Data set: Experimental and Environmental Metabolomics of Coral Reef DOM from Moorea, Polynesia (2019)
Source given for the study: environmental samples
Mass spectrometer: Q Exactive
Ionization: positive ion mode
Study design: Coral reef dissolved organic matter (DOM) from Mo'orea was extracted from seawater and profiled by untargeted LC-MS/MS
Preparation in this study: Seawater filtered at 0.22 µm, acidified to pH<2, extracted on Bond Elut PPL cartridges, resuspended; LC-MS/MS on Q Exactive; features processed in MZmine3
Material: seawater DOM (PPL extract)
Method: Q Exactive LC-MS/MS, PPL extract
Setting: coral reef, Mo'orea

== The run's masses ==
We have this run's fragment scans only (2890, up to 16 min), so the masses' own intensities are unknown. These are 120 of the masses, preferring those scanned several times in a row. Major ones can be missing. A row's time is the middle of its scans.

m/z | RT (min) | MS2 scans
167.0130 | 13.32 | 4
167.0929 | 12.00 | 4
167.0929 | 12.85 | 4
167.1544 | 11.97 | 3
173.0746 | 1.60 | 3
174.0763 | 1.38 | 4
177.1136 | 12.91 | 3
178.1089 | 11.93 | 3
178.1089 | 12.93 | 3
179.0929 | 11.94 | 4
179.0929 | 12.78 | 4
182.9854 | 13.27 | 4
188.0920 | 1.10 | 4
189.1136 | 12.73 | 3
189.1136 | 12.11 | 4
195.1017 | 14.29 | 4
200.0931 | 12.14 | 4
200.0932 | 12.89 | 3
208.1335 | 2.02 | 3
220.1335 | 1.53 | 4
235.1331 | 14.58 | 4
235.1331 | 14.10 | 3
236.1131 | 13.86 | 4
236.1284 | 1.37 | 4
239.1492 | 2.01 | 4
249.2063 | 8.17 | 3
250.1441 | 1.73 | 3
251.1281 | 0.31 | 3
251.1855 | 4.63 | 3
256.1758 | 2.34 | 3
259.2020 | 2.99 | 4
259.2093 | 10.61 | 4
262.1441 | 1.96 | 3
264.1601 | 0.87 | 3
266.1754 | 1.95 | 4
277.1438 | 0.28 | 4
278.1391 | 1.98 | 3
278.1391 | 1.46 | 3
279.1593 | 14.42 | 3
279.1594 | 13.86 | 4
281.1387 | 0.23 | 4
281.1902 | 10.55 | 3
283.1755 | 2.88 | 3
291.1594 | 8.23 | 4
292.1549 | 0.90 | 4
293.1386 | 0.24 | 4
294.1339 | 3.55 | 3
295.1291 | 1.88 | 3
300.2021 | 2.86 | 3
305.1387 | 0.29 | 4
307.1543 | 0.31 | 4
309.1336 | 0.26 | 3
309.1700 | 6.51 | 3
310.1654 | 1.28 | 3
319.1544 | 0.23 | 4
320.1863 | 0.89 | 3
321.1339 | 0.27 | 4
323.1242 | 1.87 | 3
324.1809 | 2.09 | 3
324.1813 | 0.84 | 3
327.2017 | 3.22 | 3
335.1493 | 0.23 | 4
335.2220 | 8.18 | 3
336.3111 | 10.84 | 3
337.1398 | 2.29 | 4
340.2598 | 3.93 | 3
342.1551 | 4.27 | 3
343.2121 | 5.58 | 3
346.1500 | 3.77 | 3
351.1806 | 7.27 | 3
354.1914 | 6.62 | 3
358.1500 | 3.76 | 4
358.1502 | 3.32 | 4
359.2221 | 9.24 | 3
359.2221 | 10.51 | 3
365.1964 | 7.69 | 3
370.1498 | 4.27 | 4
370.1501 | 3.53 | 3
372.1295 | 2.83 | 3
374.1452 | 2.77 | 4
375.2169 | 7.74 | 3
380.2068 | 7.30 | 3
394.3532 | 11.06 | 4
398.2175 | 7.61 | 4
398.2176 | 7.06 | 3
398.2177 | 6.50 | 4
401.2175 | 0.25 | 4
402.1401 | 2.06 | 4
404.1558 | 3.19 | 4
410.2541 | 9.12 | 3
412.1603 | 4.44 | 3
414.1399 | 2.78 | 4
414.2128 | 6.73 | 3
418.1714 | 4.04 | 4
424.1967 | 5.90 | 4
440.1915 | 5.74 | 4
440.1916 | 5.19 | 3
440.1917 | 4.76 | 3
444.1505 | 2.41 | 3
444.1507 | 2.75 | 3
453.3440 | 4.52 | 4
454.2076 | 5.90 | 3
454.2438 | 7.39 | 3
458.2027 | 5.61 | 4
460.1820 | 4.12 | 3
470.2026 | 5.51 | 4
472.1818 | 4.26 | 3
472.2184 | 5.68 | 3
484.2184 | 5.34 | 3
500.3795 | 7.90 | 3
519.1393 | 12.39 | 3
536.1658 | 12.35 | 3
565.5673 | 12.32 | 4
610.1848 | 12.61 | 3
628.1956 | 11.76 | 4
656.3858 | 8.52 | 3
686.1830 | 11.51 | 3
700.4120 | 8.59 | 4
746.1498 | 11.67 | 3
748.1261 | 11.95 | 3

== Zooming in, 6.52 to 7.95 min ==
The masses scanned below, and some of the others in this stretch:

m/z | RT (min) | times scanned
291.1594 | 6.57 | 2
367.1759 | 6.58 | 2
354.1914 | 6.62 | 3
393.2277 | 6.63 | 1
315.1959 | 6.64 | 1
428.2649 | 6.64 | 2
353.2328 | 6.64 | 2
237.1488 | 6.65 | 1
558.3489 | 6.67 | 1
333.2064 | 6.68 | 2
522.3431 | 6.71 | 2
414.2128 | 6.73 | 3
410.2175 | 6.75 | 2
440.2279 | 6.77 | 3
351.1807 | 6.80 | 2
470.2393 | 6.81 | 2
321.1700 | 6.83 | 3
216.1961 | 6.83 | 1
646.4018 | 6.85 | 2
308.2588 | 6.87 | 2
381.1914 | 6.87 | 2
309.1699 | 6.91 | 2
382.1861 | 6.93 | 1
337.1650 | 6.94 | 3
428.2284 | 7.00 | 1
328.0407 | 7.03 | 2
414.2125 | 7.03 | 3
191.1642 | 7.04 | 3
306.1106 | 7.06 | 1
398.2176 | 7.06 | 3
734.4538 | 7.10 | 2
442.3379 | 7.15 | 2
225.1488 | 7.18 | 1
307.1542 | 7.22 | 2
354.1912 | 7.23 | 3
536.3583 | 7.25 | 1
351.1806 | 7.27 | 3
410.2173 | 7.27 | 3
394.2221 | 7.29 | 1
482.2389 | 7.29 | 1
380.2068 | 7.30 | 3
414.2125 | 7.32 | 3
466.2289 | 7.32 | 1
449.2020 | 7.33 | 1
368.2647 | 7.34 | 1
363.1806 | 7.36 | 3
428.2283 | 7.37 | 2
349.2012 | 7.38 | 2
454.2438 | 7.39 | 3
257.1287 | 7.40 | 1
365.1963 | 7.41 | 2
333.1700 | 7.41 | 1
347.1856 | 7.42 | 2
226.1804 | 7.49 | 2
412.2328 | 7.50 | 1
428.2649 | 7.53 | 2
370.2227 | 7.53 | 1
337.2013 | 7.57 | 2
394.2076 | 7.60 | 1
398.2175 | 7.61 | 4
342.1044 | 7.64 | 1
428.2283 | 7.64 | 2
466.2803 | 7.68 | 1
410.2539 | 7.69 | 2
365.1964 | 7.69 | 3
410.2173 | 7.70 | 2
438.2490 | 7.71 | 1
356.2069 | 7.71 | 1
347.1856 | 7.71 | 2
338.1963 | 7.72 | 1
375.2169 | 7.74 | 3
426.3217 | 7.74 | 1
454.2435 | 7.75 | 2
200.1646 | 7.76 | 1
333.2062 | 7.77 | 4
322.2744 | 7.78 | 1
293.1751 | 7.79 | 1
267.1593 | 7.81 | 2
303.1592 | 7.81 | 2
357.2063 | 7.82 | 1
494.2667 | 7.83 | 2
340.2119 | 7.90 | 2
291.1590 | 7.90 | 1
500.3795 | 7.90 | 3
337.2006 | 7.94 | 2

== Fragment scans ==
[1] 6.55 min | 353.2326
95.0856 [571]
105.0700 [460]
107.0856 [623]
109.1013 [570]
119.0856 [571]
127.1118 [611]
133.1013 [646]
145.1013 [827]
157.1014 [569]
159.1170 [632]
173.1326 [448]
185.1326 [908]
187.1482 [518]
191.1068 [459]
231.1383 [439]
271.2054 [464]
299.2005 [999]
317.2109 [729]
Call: Composition C20H33O5+; not identified further.
Annotated peaks:
95.0856: C7H11+
105.0700: C8H9+
107.0856: C8H11+
109.1013: C8H13+
119.0856: C9H11+
127.1118: C8H15O+
133.1013: C10H13+
157.1014: C12H13+
159.1170: C12H15+
173.1326: C13H17+
185.1326: C14H17+
187.1482: C14H19+
191.1068: C12H15O2+
271.2054: C19H27O+
299.2005: C20H27O2+
317.2109: C20H29O3+

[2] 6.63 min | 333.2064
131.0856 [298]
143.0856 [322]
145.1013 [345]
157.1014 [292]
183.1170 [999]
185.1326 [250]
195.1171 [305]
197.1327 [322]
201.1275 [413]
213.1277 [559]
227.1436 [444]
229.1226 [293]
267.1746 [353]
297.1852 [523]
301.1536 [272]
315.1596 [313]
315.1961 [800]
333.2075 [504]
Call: Composition C20H29O4+; not identified further.
Annotated peaks:
131.0856: C10H11+
143.0856: C11H11+
157.1014: C12H13+
183.1170: C14H15+
185.1326: C14H17+
197.1327: C15H17+
201.1275: C14H17O+
213.1277: C15H17O+
227.1436: C16H19O+
229.1226: C15H17O2+
267.1746: C19H23O+
297.1852: C20H25O2+
315.1961: C20H27O3+
333.2075: precursor

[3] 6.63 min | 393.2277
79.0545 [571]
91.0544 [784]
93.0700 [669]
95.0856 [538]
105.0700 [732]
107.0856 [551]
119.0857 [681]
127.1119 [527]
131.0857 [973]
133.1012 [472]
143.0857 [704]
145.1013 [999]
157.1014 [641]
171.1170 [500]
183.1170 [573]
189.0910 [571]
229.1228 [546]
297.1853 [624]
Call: Composition C22H33O6+; not identified further.
Annotated peaks:
79.0545: C6H7+
91.0544: C7H7+
93.0700: C7H9+
95.0856: C7H11+
105.0700: C8H9+
107.0856: C8H11+
119.0857: C9H11+
127.1119: C8H15O+
131.0857: C10H11+
133.1012: C10H13+
143.0857: C11H11+
157.1014: C12H13+
171.1170: C13H15+
183.1170: C14H15+
189.0910: C12H13O2+
229.1228: C15H17O2+
297.1853: C20H25O2+

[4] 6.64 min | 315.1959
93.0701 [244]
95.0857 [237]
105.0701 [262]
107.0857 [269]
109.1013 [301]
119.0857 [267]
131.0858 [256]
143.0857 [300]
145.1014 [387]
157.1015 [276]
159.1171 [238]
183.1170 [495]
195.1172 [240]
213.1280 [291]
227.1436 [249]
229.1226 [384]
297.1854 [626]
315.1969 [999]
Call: Composition C20H27O3+; not identified further.
Annotated peaks:
93.0701: C7H9+
95.0857: C7H11+
105.0701: C8H9+
107.0857: C8H11+
109.1013: C8H13+
119.0857: C9H11+
131.0858: C10H11+
143.0857: C11H11+
157.1015: C12H13+
159.1171: C12H15+
183.1170: C14H15+
195.1172: C15H15+
213.1280: C15H17O+
227.1436: C16H19O+
229.1226: C15H17O2+
297.1854: C20H25O2+
315.1969: precursor

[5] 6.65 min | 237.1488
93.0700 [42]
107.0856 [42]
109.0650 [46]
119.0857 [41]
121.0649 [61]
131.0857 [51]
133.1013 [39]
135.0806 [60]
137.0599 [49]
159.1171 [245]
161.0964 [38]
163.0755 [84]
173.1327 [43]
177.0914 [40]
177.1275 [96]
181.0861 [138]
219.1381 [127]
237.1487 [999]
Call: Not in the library, but it fragments like Eremofortin B (C=C(C)C1CC2(C)C(=CC1=O)C1OC1C(O)C2C) offset by -12.0000 = -C. That gives C14H20O3 ([M+H]+). Treat the relationship as a lead only.
Annotated peaks:
93.0700: C7H9+
107.0856: C8H11+
109.0650: C7H9O+
119.0857: C9H11+
121.0649: C8H9O+
131.0857: C10H11+
133.1013: C10H13+
135.0806: C9H11O+
137.0599: C8H9O2+
159.1171: C12H15+
161.0964: C11H13O+
163.0755: C10H11O2+
173.1327: C13H17+
177.0914: C11H13O2+
177.1275: C12H17O+
181.0861: C10H13O3+
219.1381: C14H19O2+
237.1487: precursor

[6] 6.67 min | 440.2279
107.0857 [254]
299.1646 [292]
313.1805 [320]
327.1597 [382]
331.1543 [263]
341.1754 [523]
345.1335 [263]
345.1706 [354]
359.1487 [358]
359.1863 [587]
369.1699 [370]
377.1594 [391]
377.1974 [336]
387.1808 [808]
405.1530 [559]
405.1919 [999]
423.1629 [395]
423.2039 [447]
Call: Ion C22H34NO8+, likely [M+NH4]+ of C22H30O8; structure open.
Annotated peaks:
107.0857: C8H11+
299.1646: C19H23O3+
313.1805: C20H25O3+
327.1597: C20H23O4+
331.1543: C19H23O5+
341.1754: C21H25O4+
345.1335: C19H21O6+
345.1706: C20H25O5+
359.1487: C20H23O6+
359.1863: C21H27O5+
369.1699: C22H25O5+
377.1594: C20H25O7+
377.1974: C21H29O6+
387.1808: C22H27O6+
405.1919: C22H29O7+

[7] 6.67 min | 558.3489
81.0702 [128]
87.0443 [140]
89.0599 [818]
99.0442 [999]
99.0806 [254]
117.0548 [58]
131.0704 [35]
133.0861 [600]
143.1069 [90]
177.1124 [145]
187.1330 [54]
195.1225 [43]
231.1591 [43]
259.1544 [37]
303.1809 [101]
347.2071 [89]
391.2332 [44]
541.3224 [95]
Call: Ion C25H52NO12+, likely [M+NH4]+ of C25H48O12; structure open.
Annotated peaks:
81.0702: C6H9+
87.0443: C4H7O2+
89.0599: C4H9O2+
99.0442: C5H7O2+
99.0806: C6H11O+
117.0548: C5H9O3+
133.0861: C6H13O3+
143.1069: C8H15O2+
177.1124: C8H17O4+
187.1330: C10H19O3+
195.1225: C8H19O5+
231.1591: C12H23O4+
303.1809: C15H27O6+
541.3224: C25H49O12+

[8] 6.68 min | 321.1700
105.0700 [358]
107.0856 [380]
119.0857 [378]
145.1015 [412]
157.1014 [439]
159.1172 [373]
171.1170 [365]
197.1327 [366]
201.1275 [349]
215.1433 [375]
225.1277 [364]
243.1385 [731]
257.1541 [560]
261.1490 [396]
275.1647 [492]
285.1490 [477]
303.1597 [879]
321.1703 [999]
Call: Composition C18H25O5+; not identified further.
Annotated peaks:
105.0700: C8H9+
107.0856: C8H11+
119.0857: C9H11+
157.1014: C12H13+
159.1172: C12H15+
171.1170: C13H15+
197.1327: C15H17+
201.1275: C14H17O+
215.1433: C15H19O+
225.1277: C16H17O+
243.1385: C16H19O2+
257.1541: C17H21O2+
261.1490: C16H21O3+
275.1647: C17H23O3+
285.1490: C18H21O3+
303.1597: C18H23O4+
321.1703: precursor

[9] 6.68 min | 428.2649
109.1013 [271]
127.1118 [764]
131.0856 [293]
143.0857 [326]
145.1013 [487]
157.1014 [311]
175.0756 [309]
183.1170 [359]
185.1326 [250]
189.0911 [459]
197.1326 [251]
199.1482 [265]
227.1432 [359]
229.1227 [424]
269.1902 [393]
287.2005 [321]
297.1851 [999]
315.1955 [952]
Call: Ion C22H38NO7+, likely [M+NH4]+ of C22H34O7; structure open.
Annotated peaks:
109.1013: C8H13+
127.1118: C8H15O+
131.0856: C10H11+
143.0857: C11H11+
157.1014: C12H13+
175.0756: C11H11O2+
183.1170: C14H15+
185.1326: C14H17+
189.0911: C12H13O2+
197.1326: C15H17+
199.1482: C15H19+
227.1432: C16H19O+
229.1227: C15H17O2+
269.1902: C19H25O+
287.2005: C19H27O2+
297.1851: C20H25O2+
315.1955: C20H27O3+

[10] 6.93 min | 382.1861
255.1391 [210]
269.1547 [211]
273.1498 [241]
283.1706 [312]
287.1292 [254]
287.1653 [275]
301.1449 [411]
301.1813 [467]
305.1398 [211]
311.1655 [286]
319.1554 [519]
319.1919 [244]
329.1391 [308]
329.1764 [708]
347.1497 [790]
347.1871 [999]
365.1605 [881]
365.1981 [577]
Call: Ion C19H28NO7+, likely [M+NH4]+ of C19H24O7; structure open.
Annotated peaks:
255.1391: C17H19O2+
269.1547: C18H21O2+
273.1498: C17H21O3+
287.1653: C18H23O3+
305.1398: C17H21O5+
319.1554: C18H23O5+
329.1391: C19H21O5+
347.1497: C19H23O6+
365.1605: C19H25O7+

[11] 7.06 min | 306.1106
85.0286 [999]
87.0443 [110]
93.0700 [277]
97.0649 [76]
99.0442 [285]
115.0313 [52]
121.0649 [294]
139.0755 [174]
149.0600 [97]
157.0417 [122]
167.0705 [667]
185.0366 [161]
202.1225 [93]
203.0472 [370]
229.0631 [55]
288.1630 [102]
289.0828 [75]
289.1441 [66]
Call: Ion formula probably C13H21ClNO5+.
Annotated peaks:
85.0286: C4H5O2+
87.0443: C4H7O2+
93.0700: C7H9+
97.0649: C6H9O+
99.0442: C5H7O2+
115.0313: C6H8Cl+
121.0649: C8H9O+
139.0755: C8H11O2+
149.0600: C9H9O2+
157.0417: C8H10ClO+
167.0705: C9H11O3+
185.0366: C9H10ClO2+
202.1225: C13H16NO+
203.0472: C9H12ClO3+
229.0631: C11H14ClO3+

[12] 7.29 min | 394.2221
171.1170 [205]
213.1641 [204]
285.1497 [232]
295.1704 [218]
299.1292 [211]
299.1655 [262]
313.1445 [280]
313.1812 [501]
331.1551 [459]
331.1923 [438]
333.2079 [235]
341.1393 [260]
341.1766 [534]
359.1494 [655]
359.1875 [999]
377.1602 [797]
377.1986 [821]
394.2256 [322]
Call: Ion C21H32NO6+, likely [M+NH4]+ of C21H28O6; structure open.
Annotated peaks:
171.1170: C13H15+
213.1641: C16H21+
285.1497: C18H21O3+
295.1704: C20H23O2+
299.1292: C18H19O4+
299.1655: C19H23O3+
313.1445: C19H21O4+
313.1812: C20H25O3+
331.1551: C19H23O5+
394.2256: precursor

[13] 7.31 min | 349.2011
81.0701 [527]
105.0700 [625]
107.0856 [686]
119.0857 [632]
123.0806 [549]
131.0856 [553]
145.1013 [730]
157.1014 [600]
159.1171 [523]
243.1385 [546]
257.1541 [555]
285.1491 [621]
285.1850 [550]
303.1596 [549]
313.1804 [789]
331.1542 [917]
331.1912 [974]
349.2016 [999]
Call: Ion C20H29O5+, likely [M+H]+ of C20H28O5; structure open.
Chance of each structure for C20H28O5 [M+H]+:
CC1C(O)CC23COC(=O)C2=CCCC3C1(C)CCC1COC(=O)C1, p=0.06
CC(C)C12C=C3C(O)CC4C5(C)CCC(OC5=O)C4(C)C3(CC1)OO2, p=0.04
something else, p=0.90
Annotated peaks:
81.0701: C6H9+
105.0700: C8H9+
107.0856: C8H11+
119.0857: C9H11+
123.0806: C8H11O+
131.0856: C10H11+
157.1014: C12H13+
159.1171: C12H15+
243.1385: C16H19O2+
257.1541: C17H21O2+
285.1491: C18H21O3+
285.1850: C19H25O2+
303.1596: C18H23O4+
313.1804: C20H25O3+
331.1912: C20H27O4+
349.2016: precursor

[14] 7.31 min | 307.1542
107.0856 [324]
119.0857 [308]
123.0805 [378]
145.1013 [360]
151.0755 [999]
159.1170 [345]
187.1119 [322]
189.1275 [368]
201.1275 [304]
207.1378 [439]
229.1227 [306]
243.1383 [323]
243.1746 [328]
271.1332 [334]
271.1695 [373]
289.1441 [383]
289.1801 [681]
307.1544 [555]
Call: Ion C17H23O5+, likely [M+H]+ of C17H22O5; structure open.
Chance of each structure for C17H22O5 [M+H]+:
Tenulin, CC1CC2OC(=O)C3(C)C2C(OC3(C)O)C2(C)C(=O)C=CC12, p=0.09
Arnicolide A, CC(=O)OC1C2C(CC(C)C3C=CC(=O)C31C)OC(=O)C2C, p=0.04
something else, p=0.87
Annotated peaks:
107.0856: C8H11+
119.0857: C9H11+
123.0805: C8H11O+
151.0755: C9H11O2+
159.1170: C12H15+
187.1119: C13H15O+
189.1275: C13H17O+
201.1275: C14H17O+
207.1378: C13H19O2+
229.1227: C15H17O2+
243.1383: C16H19O2+
271.1332: C17H19O3+
289.1441: C17H21O4+
307.1544: precursor

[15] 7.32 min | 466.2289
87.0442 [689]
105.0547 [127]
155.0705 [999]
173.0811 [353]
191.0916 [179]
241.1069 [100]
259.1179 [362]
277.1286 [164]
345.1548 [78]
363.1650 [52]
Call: Likely CC(O)CC(=O)OC(C)CC(=O)OC(C)CC(=O)OC(C)CC(=O)OC(C)CC(=O)O (C20H32O11, [M+NH4]+). Class: Carboxylic acids and derivatives.
Chance of each structure for C20H32O11 [M+NH4]+:
CC(O)CC(=O)OC(C)CC(=O)OC(C)CC(=O)OC(C)CC(=O)OC(C)CC(=O)O, p=0.74
something else, p=0.26
Annotated peaks:
87.0442: C4H7O2+
105.0547: C4H9O3+
155.0705: C8H11O3+
173.0811: C8H13O4+
191.0916: C8H15O5+
241.1069: C12H17O5+
259.1179: C12H19O6+
277.1286: C12H21O7+
345.1548: C16H25O8+
363.1650: C16H27O9+

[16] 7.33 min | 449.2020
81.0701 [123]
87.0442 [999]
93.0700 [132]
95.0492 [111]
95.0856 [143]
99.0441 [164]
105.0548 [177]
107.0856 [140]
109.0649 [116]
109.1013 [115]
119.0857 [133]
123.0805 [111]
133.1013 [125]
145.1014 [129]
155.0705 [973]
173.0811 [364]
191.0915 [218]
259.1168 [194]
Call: Comes out with scan 15, and together they fit one molecule, C20H32O11, as [M+NH4]+ there and [M+H]+ here. Tentatively CC(O)CC(=O)OC(C)CC(=O)OC(C)CC(=O)OC(C)CC(=O)OC(C)CC(=O)O or a related isomer (C20H32O11, [M+H]+). Class: Carboxylic acids and derivatives.
Chance of each structure for C20H32O11 [M+H]+:
CC(O)CC(=O)OC(C)CC(=O)OC(C)CC(=O)OC(C)CC(=O)OC(C)CC(=O)O, p=0.31
something else, p=0.69
Annotated peaks:
81.0701: C6H9+
87.0442: C4H7O2+
93.0700: C7H9+
95.0492: C6H7O+
95.0856: C7H11+
99.0441: C5H7O2+
105.0548: C4H9O3+
107.0856: C8H11+
109.0649: C7H9O+
109.1013: C8H13+
119.0857: C9H11+
123.0805: C8H11O+
133.1013: C10H13+
155.0705: C8H11O3+
173.0811: C8H13O4+
191.0915: C8H15O5+

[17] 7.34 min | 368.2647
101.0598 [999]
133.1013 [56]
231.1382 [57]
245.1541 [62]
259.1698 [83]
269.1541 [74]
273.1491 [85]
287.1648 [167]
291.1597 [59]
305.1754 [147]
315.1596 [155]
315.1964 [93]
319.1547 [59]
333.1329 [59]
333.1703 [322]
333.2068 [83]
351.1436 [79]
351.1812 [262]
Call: Ion C17H38NO7+, likely [M+NH4]+ of C17H34O7; structure open. Much of the strong signal is not assigned to this ion.

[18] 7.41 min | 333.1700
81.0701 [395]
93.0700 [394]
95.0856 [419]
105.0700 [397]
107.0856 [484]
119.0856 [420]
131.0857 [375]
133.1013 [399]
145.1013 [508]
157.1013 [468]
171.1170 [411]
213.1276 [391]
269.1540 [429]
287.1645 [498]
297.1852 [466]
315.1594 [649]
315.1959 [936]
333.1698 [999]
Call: Composition C19H25O5+; not identified further.
Annotated peaks:
81.0701: C6H9+
93.0700: C7H9+
95.0856: C7H11+
105.0700: C8H9+
107.0856: C8H11+
119.0856: C9H11+
131.0857: C10H11+
133.1013: C10H13+
157.1013: C12H13+
171.1170: C13H15+
213.1276: C15H17O+
269.1540: C18H21O2+
287.1645: C18H23O3+
315.1594: C19H23O4+
333.1698: precursor

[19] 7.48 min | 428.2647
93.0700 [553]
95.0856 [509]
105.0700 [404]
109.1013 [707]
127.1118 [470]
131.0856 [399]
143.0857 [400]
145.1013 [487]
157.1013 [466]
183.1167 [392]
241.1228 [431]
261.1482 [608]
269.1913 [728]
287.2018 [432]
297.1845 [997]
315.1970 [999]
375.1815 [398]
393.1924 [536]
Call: Ion C22H38NO7+, likely [M+NH4]+ of C22H34O7; structure open.
Annotated peaks:
93.0700: C7H9+
95.0856: C7H11+
105.0700: C8H9+
109.1013: C8H13+
127.1118: C8H15O+
131.0856: C10H11+
143.0857: C11H11+
157.1013: C12H13+
183.1167: C14H15+
269.1913: C19H25O+
287.2018: C19H27O2+
297.1845: C20H25O2+

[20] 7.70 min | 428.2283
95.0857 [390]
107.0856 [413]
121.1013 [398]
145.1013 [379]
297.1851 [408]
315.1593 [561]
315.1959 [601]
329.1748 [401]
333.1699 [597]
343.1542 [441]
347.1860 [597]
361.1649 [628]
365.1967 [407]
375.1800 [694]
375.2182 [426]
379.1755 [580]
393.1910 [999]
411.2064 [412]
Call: Ion C21H34NO8+, likely [M+NH4]+ of C21H30O8; structure open.
Annotated peaks:
95.0857: C7H11+
107.0856: C8H11+
121.1013: C9H13+
297.1851: C20H25O2+
315.1593: C19H23O4+
315.1959: C20H27O3+
329.1748: C20H25O4+
333.1699: C19H25O5+
343.1542: C20H23O5+
347.1860: C20H27O5+
361.1649: C20H25O6+
365.1967: C20H29O6+
375.1800: C21H27O6+
379.1755: C20H27O7+
393.1910: C21H29O7+

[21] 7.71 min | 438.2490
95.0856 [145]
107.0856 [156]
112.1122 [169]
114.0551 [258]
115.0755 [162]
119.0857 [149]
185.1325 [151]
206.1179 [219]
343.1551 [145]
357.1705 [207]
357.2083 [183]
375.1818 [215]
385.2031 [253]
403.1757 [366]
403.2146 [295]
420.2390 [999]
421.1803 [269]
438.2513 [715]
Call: Composition C23H36NO7+; not identified further.
Annotated peaks:
95.0856: C7H11+
107.0856: C8H11+
115.0755: C6H11O2+
119.0857: C9H11+
185.1325: C14H17+
206.1179: C12H16NO2+
343.1551: C20H23O5+
357.1705: C21H25O5+
375.1818: C21H27O6+
420.2390: C23H34NO6+
438.2513: precursor

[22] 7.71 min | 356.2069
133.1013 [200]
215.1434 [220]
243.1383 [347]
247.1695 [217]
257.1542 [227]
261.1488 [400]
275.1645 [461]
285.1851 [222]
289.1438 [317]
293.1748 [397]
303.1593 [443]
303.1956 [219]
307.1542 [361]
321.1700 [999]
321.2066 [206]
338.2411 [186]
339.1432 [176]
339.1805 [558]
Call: Ion C18H30NO6+, likely [M+NH4]+ of C18H26O6; structure open.
Annotated peaks:
133.1013: C10H13+
215.1434: C15H19O+
243.1383: C16H19O2+
247.1695: C16H23O2+
257.1542: C17H21O2+
261.1488: C16H21O3+
275.1645: C17H23O3+
289.1438: C17H21O4+
293.1748: C17H25O4+
303.1593: C18H23O4+
307.1542: C17H23O5+
321.1700: C18H25O5+
339.1805: C18H27O6+

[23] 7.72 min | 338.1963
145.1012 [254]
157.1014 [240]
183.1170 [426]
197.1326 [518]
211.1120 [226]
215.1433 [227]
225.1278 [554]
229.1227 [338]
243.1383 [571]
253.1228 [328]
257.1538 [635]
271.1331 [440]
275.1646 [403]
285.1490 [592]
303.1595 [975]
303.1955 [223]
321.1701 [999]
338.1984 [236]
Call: Ion C18H28NO5+, likely [M+NH4]+ of C18H24O5; structure open.
Annotated peaks:
157.1014: C12H13+
183.1170: C14H15+
197.1326: C15H17+
211.1120: C15H15O+
215.1433: C15H19O+
225.1278: C16H17O+
229.1227: C15H17O2+
243.1383: C16H19O2+
253.1228: C17H17O2+
257.1538: C17H21O2+
271.1331: C17H19O3+
275.1646: C17H23O3+
285.1490: C18H21O3+
303.1595: C18H23O4+
321.1701: C18H25O5+
338.1984: precursor

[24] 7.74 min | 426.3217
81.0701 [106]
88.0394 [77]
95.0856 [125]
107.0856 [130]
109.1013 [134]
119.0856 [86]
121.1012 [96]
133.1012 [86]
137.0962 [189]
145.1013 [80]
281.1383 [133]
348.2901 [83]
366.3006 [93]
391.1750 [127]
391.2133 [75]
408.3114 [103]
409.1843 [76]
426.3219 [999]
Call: Ion formula probably C24H44NO5+.
Annotated peaks:
81.0701: C6H9+
88.0394: C3H6NO2+
95.0856: C7H11+
107.0856: C8H11+
109.1013: C8H13+
119.0856: C9H11+
121.1012: C9H13+
133.1012: C10H13+
137.0962: C9H13O+
348.2901: C22H38NO2+
366.3006: C22H40NO3+
408.3114: C24H42NO4+
426.3219: precursor

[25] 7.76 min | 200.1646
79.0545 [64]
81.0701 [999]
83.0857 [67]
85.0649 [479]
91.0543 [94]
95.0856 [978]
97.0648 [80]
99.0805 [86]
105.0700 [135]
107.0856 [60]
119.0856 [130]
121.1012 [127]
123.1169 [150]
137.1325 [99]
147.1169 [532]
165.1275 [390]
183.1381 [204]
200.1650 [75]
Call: Composition C11H22NO2+; not identified further.
Annotated peaks:
79.0545: C6H7+
81.0701: C6H9+
83.0857: C6H11+
85.0649: C5H9O+
91.0543: C7H7+
95.0856: C7H11+
97.0648: C6H9O+
99.0805: C6H11O+
105.0700: C8H9+
107.0856: C8H11+
119.0856: C9H11+
121.1012: C9H13+
123.1169: C9H15+
137.1325: C10H17+
147.1169: C11H15+
165.1275: C11H17O+
183.1381: C11H19O2+
200.1650: precursor

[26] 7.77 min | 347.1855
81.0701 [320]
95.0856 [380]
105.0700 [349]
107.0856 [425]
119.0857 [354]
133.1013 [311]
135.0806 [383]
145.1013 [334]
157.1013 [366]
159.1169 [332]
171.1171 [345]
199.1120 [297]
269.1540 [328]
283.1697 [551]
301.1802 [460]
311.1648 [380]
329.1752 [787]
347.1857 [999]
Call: Composition C20H27O5+; not identified further.
Annotated peaks:
81.0701: C6H9+
95.0856: C7H11+
105.0700: C8H9+
107.0856: C8H11+
119.0857: C9H11+
133.1013: C10H13+
135.0806: C9H11O+
157.1013: C12H13+
159.1169: C12H15+
171.1171: C13H15+
199.1120: C14H15O+
269.1540: C18H21O2+
283.1697: C19H23O2+
301.1802: C19H25O3+
311.1648: C20H23O3+
329.1752: C20H25O4+
347.1857: precursor

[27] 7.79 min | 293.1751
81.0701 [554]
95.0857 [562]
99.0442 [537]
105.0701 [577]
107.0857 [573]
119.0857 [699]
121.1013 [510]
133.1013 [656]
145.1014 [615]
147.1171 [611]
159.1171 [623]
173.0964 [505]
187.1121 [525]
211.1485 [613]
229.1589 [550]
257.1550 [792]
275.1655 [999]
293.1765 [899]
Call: Composition C17H25O4+; not identified further.
Annotated peaks:
81.0701: C6H9+
95.0857: C7H11+
99.0442: C5H7O2+
105.0701: C8H9+
107.0857: C8H11+
119.0857: C9H11+
121.1013: C9H13+
133.1013: C10H13+
147.1171: C11H15+
159.1171: C12H15+
173.0964: C12H13O+
187.1121: C13H15O+
211.1485: C16H19+
229.1589: C16H21O+
275.1655: C17H23O3+
293.1765: precursor

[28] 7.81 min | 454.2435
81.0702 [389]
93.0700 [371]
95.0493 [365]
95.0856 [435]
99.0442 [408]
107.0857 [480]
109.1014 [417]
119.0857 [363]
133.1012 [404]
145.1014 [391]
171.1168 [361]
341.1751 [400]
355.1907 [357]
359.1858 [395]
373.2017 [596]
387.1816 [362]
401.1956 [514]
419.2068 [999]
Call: Ion C23H36NO8+, likely [M+NH4]+ of C23H32O8; structure open.
Annotated peaks:
81.0702: C6H9+
93.0700: C7H9+
95.0493: C6H7O+
95.0856: C7H11+
99.0442: C5H7O2+
107.0857: C8H11+
109.1014: C8H13+
119.0857: C9H11+
133.1012: C10H13+
171.1168: C13H15+
341.1751: C21H25O4+
355.1907: C22H27O4+
359.1858: C21H27O5+
373.2017: C22H29O5+
387.1816: C22H27O6+
401.1956: C23H29O6+
419.2068: C23H31O7+

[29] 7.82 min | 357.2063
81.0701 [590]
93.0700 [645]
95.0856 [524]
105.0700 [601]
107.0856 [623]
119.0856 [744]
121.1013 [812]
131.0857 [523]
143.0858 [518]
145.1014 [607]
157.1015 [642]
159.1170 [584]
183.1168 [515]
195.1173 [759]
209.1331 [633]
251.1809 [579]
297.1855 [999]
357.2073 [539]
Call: Composition C22H29O4+; not identified further.
Annotated peaks:
81.0701: C6H9+
93.0700: C7H9+
95.0856: C7H11+
105.0700: C8H9+
107.0856: C8H11+
119.0856: C9H11+
121.1013: C9H13+
131.0857: C10H11+
143.0858: C11H11+
157.1015: C12H13+
159.1170: C12H15+
183.1168: C14H15+
195.1173: C15H15+
209.1331: C16H17+
297.1855: C20H25O2+
357.2073: precursor

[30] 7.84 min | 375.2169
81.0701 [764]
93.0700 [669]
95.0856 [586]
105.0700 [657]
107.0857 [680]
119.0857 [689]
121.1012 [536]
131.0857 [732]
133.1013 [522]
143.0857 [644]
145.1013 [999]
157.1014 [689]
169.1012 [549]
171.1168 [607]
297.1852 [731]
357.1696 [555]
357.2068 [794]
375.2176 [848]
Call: Composition C22H31O5+; not identified further.
Annotated peaks:
81.0701: C6H9+
93.0700: C7H9+
95.0856: C7H11+
105.0700: C8H9+
107.0857: C8H11+
119.0857: C9H11+
121.1012: C9H13+
131.0857: C10H11+
133.1013: C10H13+
143.0857: C11H11+
157.1014: C12H13+
169.1012: C13H13+
171.1168: C13H15+
297.1852: C20H25O2+
357.2068: C22H29O4+
375.2176: precursor

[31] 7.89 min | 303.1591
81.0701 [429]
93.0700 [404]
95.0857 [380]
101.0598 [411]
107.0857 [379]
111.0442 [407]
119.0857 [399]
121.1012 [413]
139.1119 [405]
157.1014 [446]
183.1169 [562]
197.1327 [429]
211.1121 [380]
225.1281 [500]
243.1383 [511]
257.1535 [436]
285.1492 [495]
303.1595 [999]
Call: Composition C18H23O4+; not identified further.
Annotated peaks:
81.0701: C6H9+
93.0700: C7H9+
95.0857: C7H11+
101.0598: C5H9O2+
107.0857: C8H11+
111.0442: C6H7O2+
119.0857: C9H11+
121.1012: C9H13+
139.1119: C9H15O+
157.1014: C12H13+
183.1169: C14H15+
197.1327: C15H17+
211.1121: C15H15O+
225.1281: C16H17O+
243.1383: C16H19O2+
257.1535: C17H21O2+
285.1492: C18H21O3+
303.1595: precursor

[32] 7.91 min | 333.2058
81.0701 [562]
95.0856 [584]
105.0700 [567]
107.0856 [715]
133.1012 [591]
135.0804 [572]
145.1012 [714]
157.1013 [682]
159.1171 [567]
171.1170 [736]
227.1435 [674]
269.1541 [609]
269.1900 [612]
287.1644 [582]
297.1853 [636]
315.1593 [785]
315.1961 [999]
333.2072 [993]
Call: Composition C20H29O4+; not identified further.
Annotated peaks:
81.0701: C6H9+
95.0856: C7H11+
105.0700: C8H9+
107.0856: C8H11+
133.1012: C10H13+
135.0804: C9H11O+
157.1013: C12H13+
159.1171: C12H15+
171.1170: C13H15+
227.1435: C16H19O+
269.1541: C18H21O2+
269.1900: C19H25O+
287.1644: C18H23O3+
297.1853: C20H25O2+
315.1961: C20H27O3+
333.2072: precursor

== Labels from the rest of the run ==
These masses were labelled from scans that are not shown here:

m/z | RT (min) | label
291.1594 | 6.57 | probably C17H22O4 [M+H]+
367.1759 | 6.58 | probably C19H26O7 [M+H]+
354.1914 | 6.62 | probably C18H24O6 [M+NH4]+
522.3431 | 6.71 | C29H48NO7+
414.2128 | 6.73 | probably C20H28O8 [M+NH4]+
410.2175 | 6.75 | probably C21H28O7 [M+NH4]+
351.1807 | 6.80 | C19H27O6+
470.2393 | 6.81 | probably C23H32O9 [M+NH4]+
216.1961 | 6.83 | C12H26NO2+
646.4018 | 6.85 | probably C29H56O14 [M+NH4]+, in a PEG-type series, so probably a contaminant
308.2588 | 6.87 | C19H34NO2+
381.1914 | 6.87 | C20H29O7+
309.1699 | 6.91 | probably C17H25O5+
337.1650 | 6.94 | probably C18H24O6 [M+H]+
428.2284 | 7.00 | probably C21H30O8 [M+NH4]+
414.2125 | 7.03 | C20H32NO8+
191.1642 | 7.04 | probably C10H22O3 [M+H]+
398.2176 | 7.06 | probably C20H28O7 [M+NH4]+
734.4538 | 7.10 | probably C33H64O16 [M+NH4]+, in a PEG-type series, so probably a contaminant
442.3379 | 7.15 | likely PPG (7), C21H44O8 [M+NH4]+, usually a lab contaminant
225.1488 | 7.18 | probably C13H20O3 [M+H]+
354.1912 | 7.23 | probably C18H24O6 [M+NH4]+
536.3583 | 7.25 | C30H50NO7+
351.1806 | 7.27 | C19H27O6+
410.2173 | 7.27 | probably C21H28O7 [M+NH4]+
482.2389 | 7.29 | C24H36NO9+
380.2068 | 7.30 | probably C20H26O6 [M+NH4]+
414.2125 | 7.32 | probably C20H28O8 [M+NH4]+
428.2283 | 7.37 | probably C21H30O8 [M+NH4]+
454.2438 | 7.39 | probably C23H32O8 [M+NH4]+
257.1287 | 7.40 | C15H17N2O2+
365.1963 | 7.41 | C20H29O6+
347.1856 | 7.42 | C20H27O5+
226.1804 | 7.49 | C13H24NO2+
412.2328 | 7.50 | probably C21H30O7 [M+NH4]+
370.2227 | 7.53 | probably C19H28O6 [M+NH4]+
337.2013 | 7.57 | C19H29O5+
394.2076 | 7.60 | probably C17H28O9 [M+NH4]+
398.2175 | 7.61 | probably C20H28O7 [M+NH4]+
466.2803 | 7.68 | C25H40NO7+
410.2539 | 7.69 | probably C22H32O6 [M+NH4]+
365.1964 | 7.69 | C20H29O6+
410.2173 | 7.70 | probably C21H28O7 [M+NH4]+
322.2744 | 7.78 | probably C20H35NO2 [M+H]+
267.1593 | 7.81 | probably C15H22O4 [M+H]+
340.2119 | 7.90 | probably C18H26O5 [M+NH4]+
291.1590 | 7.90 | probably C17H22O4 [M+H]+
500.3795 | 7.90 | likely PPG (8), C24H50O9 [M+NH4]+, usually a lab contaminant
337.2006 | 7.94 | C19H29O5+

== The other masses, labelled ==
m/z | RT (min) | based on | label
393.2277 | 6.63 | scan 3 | C22H33O6+
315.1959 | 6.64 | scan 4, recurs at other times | C20H27O3+ (perhaps background, or a peak's tail)
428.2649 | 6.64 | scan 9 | probably C22H34O7 [M+NH4]+
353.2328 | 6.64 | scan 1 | C20H33O5+
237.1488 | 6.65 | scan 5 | probably C14H20O3 [M+H]+
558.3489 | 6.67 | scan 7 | probably C25H48O12 [M+NH4]+, in a PEG-type series, so probably a contaminant
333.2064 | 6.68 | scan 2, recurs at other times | C20H29O4+ (perhaps background, or a peak's tail)
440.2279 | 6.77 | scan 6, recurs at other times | probably C22H30O8 [M+NH4]+ (perhaps background, or a peak's tail)
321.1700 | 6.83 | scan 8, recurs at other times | C18H25O5+ (perhaps background, or a peak's tail)
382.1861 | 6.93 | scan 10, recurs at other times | probably C19H24O7 [M+NH4]+ (perhaps background, or a peak's tail)
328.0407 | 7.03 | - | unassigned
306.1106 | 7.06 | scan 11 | tentatively C13H21ClNO5+
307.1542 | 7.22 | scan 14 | probably C17H22O5 [M+H]+
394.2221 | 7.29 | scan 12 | probably C21H28O6 [M+NH4]+
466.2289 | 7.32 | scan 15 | likely CC(O)CC(=O)OC(C)CC(=O)OC(C)CC(=O)OC(C)CC(=O)OC(C)CC(=O)O, C20H32O11 [M+NH4]+
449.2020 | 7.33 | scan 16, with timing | probably [M+H]+ of the molecule that gives 466.2289 (C20H32O11)
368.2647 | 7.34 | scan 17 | probably C17H34O7 [M+NH4]+ (the spectrum may be mixed)
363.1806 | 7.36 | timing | probably [M+H]+ of the molecule that gives 380.2068 (C20H26O6)
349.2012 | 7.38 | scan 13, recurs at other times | probably C20H28O5 [M+H]+ (perhaps background, or a peak's tail)
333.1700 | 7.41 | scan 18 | C19H25O5+
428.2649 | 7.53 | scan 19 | probably C22H34O7 [M+NH4]+
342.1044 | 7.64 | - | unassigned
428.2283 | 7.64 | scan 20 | probably C21H30O8 [M+NH4]+
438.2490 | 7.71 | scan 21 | C23H36NO7+
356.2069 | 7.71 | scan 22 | probably C18H26O6 [M+NH4]+
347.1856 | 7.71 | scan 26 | C20H27O5+
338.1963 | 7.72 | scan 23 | probably C18H24O5 [M+NH4]+
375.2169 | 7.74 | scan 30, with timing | probably [M+H-H2O]+ of the molecule that gives 410.2539 (C22H32O6)
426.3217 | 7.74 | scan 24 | tentatively C24H44NO5+
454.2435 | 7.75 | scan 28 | probably C23H32O8 [M+NH4]+
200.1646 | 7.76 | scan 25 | C11H22NO2+
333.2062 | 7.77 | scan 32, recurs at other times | C20H29O4+ (perhaps background, or a peak's tail)
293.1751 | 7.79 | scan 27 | C17H25O4+
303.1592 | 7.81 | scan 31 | C18H23O4+
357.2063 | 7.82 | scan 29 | C22H29O4+
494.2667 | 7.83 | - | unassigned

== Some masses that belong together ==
- At 7.30 min, 2 masses probably come from one molecule, C20H26O6: 380.2068 [M+NH4]+ and 363.1806 [M+H]+.
- At 7.32 min, 2 masses probably come from one molecule, likely CC(O)CC(=O)OC(C)CC(=O)OC(C)CC(=O)OC(C)CC(=O)OC(C)CC(=O)O (C20H32O11): 466.2289 [M+NH4]+ and 449.2020 [M+H]+.
- At 7.69 min, 2 masses probably come from one molecule, C22H32O6: 410.2539 [M+NH4]+ and 375.2169 [M+H-H2O]+.